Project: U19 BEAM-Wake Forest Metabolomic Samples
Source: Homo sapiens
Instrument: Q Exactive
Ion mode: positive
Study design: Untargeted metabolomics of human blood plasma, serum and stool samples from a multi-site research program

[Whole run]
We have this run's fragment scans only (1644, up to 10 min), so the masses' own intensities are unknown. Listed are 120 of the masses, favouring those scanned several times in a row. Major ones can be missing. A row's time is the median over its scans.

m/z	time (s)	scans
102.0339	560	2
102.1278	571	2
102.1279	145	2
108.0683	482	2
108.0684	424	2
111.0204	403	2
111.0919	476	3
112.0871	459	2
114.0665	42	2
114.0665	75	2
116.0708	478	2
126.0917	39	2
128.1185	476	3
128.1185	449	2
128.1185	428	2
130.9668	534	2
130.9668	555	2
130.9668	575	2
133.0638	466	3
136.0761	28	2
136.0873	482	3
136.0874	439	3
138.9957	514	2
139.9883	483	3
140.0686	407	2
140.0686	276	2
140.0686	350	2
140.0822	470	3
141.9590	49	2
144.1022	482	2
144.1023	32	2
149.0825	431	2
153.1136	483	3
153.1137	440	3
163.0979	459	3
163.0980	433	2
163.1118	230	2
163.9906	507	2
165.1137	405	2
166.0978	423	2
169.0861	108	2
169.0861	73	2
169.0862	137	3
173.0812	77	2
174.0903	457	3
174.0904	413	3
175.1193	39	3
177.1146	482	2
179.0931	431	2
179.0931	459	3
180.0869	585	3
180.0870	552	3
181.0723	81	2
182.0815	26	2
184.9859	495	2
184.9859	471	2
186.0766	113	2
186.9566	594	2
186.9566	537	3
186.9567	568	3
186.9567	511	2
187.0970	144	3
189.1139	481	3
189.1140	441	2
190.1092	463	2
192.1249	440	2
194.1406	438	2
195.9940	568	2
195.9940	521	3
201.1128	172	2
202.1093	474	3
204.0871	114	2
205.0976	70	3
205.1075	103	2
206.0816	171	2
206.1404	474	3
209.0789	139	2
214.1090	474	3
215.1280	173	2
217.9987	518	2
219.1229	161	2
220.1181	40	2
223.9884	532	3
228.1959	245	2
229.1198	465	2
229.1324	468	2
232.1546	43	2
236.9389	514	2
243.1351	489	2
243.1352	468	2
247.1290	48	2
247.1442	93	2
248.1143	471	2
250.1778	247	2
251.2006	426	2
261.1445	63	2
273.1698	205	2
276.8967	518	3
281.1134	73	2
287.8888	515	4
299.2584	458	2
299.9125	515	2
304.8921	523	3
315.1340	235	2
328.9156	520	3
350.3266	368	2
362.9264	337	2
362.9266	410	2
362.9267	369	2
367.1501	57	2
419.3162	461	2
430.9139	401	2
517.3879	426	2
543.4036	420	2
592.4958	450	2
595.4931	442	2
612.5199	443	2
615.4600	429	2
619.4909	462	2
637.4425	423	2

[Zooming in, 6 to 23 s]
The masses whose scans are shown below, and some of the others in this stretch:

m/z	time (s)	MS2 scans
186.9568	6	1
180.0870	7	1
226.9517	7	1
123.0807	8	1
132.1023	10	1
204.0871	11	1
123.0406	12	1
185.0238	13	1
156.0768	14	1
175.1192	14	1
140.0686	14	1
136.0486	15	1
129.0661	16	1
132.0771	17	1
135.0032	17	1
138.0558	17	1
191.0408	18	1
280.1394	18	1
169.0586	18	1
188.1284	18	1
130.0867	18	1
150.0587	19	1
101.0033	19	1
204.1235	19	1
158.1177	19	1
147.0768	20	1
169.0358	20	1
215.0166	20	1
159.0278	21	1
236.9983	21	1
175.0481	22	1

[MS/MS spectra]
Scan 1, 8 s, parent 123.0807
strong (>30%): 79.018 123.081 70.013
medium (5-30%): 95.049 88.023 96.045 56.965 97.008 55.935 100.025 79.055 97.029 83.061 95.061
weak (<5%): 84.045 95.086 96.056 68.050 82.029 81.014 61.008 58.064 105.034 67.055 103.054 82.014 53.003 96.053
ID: C8H11O+; most likely C8H10O as [M+H]+. No structure assigned. Estimated probability 0.93.
Peak formulas, by exact mass:
  79.018 C5H3O+ (loss of C3H8)
  79.055 C6H7+ (loss of C2H4O)
  95.049 C6H7O+ (loss of C2H4)
  95.086 C7H11+ (loss of CO)
  123.081 C8H11O+ (precursor)

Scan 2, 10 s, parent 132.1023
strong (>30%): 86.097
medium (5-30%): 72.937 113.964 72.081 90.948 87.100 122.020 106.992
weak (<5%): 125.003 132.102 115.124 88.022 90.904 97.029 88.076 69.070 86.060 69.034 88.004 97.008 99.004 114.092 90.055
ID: C6H14NO2+; most likely C6H13NO2 as [M+H]+. No structure assigned. Estimated probability 0.98. Class: Carboxylic acids and derivatives.
Chance of each structure for C6H13NO2 [M+H]+:
  Leucine, CC(C)CC(N)C(=O)O: 0.22
  Isoleucine, CCC(C)C(N)C(=O)O: 0.12
  Norleucine, CCCCC(N)C(=O)O: 0.05
  not listed: 0.61
Peak formulas, by exact mass:
  72.081 C4H10N+ (loss of C2H4O2)
  86.097 C5H12N+ (loss of CH2O2)
  132.102 C6H14NO2+ (precursor)

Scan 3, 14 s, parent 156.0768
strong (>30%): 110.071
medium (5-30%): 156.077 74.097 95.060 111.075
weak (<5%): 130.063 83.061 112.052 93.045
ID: histidine, NC(Cc1c[nH]cn1)C(=O)O; C6H9N3O2, [M+H]+. No standard was run. Estimated probability 0.91. Class: Carboxylic acids and derivatives.
Chance of each structure for C6H9N3O2 [M+H]+:
  histidine, NC(Cc1c[nH]cn1)C(=O)O: 0.91
  not listed: 0.09
Peak formulas, by exact mass:
  95.060 C5H7N2+ (loss of CH3NO2)
  110.071 C5H8N3+ histidine immonium
  156.077 C6H10N3O2+ (precursor)

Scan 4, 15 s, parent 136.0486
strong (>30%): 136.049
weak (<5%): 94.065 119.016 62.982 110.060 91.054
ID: Not annotated.

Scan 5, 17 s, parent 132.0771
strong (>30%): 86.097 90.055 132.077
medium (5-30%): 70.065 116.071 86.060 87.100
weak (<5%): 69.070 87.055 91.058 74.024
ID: [M+H]+ of C4H9N3O2, probably Creatine, CN(CC(=O)O)C(=N)N.

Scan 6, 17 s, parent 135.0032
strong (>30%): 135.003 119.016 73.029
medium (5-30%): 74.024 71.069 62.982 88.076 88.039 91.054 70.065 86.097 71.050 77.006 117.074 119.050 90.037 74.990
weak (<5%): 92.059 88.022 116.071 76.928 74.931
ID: No annotation.

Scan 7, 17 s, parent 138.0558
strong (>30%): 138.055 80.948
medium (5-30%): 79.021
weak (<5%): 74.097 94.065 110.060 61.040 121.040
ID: Fragments with one fitting formula: 110.060 C6H8NO+, 94.065 C6H8N+.

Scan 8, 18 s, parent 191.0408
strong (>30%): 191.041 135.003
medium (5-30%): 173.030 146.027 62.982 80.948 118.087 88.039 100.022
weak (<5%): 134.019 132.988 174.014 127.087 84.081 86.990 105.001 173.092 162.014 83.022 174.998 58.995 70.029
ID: Precursor loses H2O to 173.030.

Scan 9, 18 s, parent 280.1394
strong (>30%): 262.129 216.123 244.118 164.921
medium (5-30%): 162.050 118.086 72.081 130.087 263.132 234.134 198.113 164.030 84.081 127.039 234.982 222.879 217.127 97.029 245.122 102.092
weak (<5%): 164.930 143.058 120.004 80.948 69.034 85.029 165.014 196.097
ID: C11H22NO7+; most likely C11H21NO7 as [M+H]+. No structure assigned. Estimated probability 0.99.
Chance of each structure for C11H21NO7 [M+H]+:
  N-(1-deoxy-fructopyranos-1-yl)-valine betaine, CC(C)C(NCC1(O)OCC(O)C(O)C1O)C(=O)O: 0.16
  N-(1-Deoxy-1-fructosyl)valine, CC(C)C(NCC1(O)OC(CO)C(O)C1O)C(=O)O: 0.13
  CC(C)C(NCC(=O)C(O)C(O)C(O)CO)C(=O)O: 0.11
  not listed: 0.60
Peak formulas, by exact mass:
  72.081 C4H10N+
  84.081 C5H10N+ (loss of C6H12O7)
  97.029 C5H5O2+
  102.092 C5H12NO+ (loss of C6H10O6)
  118.086 C5H12NO2+ (loss of C6H10O5)
  127.039 C6H7O3+
  130.087 C6H12NO2+ (loss of C5H10O5)
  198.113 C10H16NO3+
  216.123 C10H18NO4+ (loss of CH2O2 + H2O)
  234.134 C10H20NO5+ (loss of CH2O2)
  244.118 C11H18NO5+ (loss of 2 H2O)
  262.129 C11H20NO6+ (loss of H2O)

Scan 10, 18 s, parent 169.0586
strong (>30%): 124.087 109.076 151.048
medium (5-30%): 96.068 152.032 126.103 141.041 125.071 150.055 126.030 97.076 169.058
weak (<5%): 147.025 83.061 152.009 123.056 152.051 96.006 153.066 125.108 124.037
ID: The ion is C5H10N2NaO3+. Some main peaks are unassigned, so the spectrum may be mixed.

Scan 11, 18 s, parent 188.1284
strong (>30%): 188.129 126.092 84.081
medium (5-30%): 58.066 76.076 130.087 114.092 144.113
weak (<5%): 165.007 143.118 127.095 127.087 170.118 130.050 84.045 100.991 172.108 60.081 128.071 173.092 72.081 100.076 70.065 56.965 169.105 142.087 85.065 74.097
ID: The ion is C9H18NO3+. Estimated probability 1.00.
Peak formulas, by exact mass:
  58.066 C3H8N+ (loss of C6H10O3)
  76.076 C3H10NO+ (loss of C6H8O2)
  84.045 C4H6NO+ (loss of C5H12O2)
  84.081 C5H10N+ (loss of C4H8O3)
  114.092 C6H12NO+ (loss of C3H6O2)
  126.092 C7H12NO+ (loss of C2H6O2)
  130.050 C5H8NO3+ (loss of C4H10)
  130.087 C6H12NO2+ (loss of C3H6O)
  170.118 C9H16NO2+ (loss of H2O)
  188.129 C9H18NO3+ (precursor)

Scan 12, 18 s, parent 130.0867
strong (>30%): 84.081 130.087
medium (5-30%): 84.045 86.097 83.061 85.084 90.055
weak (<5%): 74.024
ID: C6H12NO2+; most likely C6H11NO2 as [M+H]+. No structure assigned. Estimated probability 0.94.
Chance of each structure for C6H11NO2 [M+H]+:
  Pipecolic acid, O=C(O)C1CCCCN1: 0.19
  N-Methyl-L-proline, CN1CCCC1C(=O)O: 0.05
  cycloleucine, NC1(C(=O)O)CCCC1: 0.03
  not listed: 0.73
Peak formulas, by exact mass:
  84.045 C4H6NO+ (loss of C2H6O)
  84.081 C5H10N+ (loss of CH2O2)
  86.097 C5H12N+ (loss of CO2)
  90.055 C3H8NO2+ (loss of C3H4)
  130.087 C6H12NO2+ (precursor)

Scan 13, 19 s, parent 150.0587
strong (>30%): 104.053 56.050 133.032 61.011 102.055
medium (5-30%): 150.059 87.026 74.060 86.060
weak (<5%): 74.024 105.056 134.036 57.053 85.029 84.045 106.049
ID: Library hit: Methionine; C5H11NO2S; [M+H]+; CSCCC(N)C(=O)O.
Peak formulas, by exact mass:
  56.050 C3H6N+ (loss of C2H6O2S)
  61.011 C2H5S+ (loss of C3H7NO2)
  74.024 C2H4NO2+ (loss of C3H8S)
  74.060 C3H8NO+ (loss of C2H4OS)
  84.045 C4H6NO+
  85.029 C4H5O2+
  87.026 C4H7S+ (loss of CH5NO2)
  102.055 C4H8NO2+ (loss of CH4S)
  104.053 C4H10NS+ (loss of CH2O2)
  133.032 C5H9O2S+ (loss of NH3)
  150.059 C5H12NO2S+ (precursor)

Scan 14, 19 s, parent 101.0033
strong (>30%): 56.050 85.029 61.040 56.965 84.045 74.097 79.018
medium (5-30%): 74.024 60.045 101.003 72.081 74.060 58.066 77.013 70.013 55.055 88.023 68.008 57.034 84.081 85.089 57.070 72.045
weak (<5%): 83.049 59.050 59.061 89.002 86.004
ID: No confident match or formula.

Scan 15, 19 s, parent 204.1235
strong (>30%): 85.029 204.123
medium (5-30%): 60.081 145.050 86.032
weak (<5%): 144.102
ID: Putatively Acetylcarnitine (C9H18NO4, [M]+): CC(=O)OC(CC(=O)O)C[N+](C)(C)C In shorthand, CAR 2:0.
Peak formulas, by exact mass:
  60.081 C3H10N+ protonated trimethylamine
  85.029 C4H5O2+ acylcarnitine marker
  144.102 C7H14NO2+ (loss of C2H4O2)
  145.050 C6H9O4+ (piece *CC(CC(=O)O)OC(C)=O)
  204.123 C9H18NO4+ (precursor)

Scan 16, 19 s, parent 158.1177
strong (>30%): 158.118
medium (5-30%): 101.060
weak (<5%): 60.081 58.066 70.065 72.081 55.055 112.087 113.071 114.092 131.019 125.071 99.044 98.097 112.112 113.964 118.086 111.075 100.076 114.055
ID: The ion is C8H16NO2+. Estimated probability 0.98.
Peak formulas, by exact mass:
  55.055 C4H7+ (loss of C4H9NO2)
  58.066 C3H8N+ (loss of C5H8O2)
  60.081 C3H10N+ (loss of C5H6O2)
  70.065 C4H8N+ (loss of C4H8O2)
  72.081 C4H10N+ (loss of C4H6O2)
  98.097 C6H12N+ (loss of C2H4O2)
  99.044 C5H7O2+ (loss of C3H9N)
  100.076 C5H10NO+ (loss of C3H6O)
  101.060 C5H9O2+ (loss of C3H7N)
  112.112 C7H14N+ (loss of CH2O2)
  114.055 C5H8NO2+ (loss of C3H8)
  114.092 C6H12NO+ (loss of C2H4O)
  118.086 C5H12NO2+ (loss of C3H4)
  158.118 C8H16NO2+ (precursor)

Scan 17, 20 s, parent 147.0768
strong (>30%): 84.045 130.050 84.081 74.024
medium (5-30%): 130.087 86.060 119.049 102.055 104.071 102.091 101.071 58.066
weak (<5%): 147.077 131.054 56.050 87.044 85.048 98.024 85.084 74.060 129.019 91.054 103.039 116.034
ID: [M+H]+ of C5H10N2O3, probably Glutamine, NC(=O)CCC(N)C(=O)O. Estimated probability 0.87.
Chance of each structure for C5H10N2O3 [M+H]+:
  Glutamine, NC(=O)CCC(N)C(=O)O: 0.87
  not listed: 0.13
Peak formulas, by exact mass:
  56.050 C3H6N+ (loss of C2H5NO3)
  58.066 C3H8N+ (loss of C2H3NO3)
  74.024 C2H4NO2+ (loss of C3H7NO)
  84.045 C4H6NO+ (loss of CH5NO2)
  86.060 C4H8NO+ (loss of CH3NO2)
  101.071 C4H9N2O+ (loss of CH2O2)
  102.055 C4H8NO2+ (loss of CH3NO)
  104.071 C4H10NO2+ (loss of HNCO)
  130.050 C5H8NO3+ (loss of NH3)
  147.077 C5H11N2O3+ (precursor)

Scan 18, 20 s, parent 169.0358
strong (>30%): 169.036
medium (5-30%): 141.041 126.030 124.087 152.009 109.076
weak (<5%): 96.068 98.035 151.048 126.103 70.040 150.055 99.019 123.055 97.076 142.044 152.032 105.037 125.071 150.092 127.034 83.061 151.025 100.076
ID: [M+H]+ of C5H4N4O3, probably Uric acid, O=c1[nH]c(=O)c2[nH]c(O)nc2[nH]1. Estimated probability 0.86.
Chance of each structure for C5H4N4O3 [M+H]+:
  Uric acid, O=c1[nH]c(=O)c2[nH]c(O)nc2[nH]1: 0.86
  2,4-dihydro-1H-pyrazolo[4,3-d]pyrimidine-3,5,7-trione, O=c1[nH]c(=O)c2[nH][nH]c(=O)c2[nH]1: 0.04
  not listed: 0.10
Peak formulas, by exact mass:
  98.035 C3H4N3O+ (loss of C2HNO2)
  99.019 C3H3N2O2+ (loss of C2H2N2O)
  126.030 C4H4N3O2+ (loss of HNCO)
  141.041 C4H5N4O2+ (loss of CO)
  169.036 C5H5N4O3+ (precursor)

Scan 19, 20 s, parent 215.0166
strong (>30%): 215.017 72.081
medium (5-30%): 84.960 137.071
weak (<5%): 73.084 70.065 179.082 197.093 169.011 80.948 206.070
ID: Tentative composition C6H8NaO7+. This scan alone may not settle the call.

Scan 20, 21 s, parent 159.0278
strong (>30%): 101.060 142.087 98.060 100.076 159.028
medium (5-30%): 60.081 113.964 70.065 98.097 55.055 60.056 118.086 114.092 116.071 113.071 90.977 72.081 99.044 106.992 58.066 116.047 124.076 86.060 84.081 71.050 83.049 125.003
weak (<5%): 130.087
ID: Tentative composition C5H4N4NaO+. Another ion of the same compound would help confirm this. Some main peaks are unassigned, so the spectrum may be mixed.

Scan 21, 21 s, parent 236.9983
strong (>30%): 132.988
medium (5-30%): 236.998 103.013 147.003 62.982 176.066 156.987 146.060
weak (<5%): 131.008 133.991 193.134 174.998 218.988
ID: Likely inorganic or metal-containing ion. This scan alone may not settle the call. Estimated probability 0.78.

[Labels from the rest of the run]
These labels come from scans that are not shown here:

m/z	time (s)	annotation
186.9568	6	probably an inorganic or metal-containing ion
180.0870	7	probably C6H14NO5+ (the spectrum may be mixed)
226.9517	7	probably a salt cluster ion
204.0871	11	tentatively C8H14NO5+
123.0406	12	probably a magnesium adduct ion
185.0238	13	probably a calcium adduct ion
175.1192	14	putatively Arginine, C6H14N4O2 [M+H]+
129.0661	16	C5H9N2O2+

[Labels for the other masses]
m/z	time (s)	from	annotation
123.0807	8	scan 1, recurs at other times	probably C8H10O [M+H]+ (perhaps background, or a peak's tail)
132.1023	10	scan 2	probably C6H13NO2 [M+H]+
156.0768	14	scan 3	histidine, C6H9N3O2 [M+H]+
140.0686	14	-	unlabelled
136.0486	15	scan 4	unlabelled
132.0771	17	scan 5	likely Creatine, C4H9N3O2 [M+H]+
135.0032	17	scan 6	unlabelled
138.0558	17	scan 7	unlabelled
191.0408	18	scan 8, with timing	probably [M+2Na-H]+ of the molecule that gives 147.0768 (likely Glutamine)
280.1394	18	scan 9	probably C11H21NO7 [M+H]+
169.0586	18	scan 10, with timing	probably [M+Na]+ of the molecule that gives 147.0768 (likely Glutamine)
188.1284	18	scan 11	C9H18NO3+
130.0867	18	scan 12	probably C6H11NO2 [M+H]+
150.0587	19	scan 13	putatively Methionine, C5H11NO2S [M+H]+
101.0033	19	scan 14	unlabelled
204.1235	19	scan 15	putatively Acetylcarnitine, C9H18NO4 [M]+
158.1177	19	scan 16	C8H16NO2+
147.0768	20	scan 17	likely Glutamine, C5H10N2O3 [M+H]+
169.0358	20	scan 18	likely Uric acid, C5H4N4O3 [M+H]+
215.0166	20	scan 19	tentatively C6H8NaO7+
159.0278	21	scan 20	tentatively C5H4N4NaO+ (the spectrum may be mixed)
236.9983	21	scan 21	probably an inorganic or metal-containing ion
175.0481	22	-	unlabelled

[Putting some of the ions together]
- At 20 s, 3 masses probably come from one molecule, likely Glutamine (C5H10N2O3): 147.0768 [M+H]+, 169.0586 [M+Na]+ and 191.0408 [M+2Na-H]+.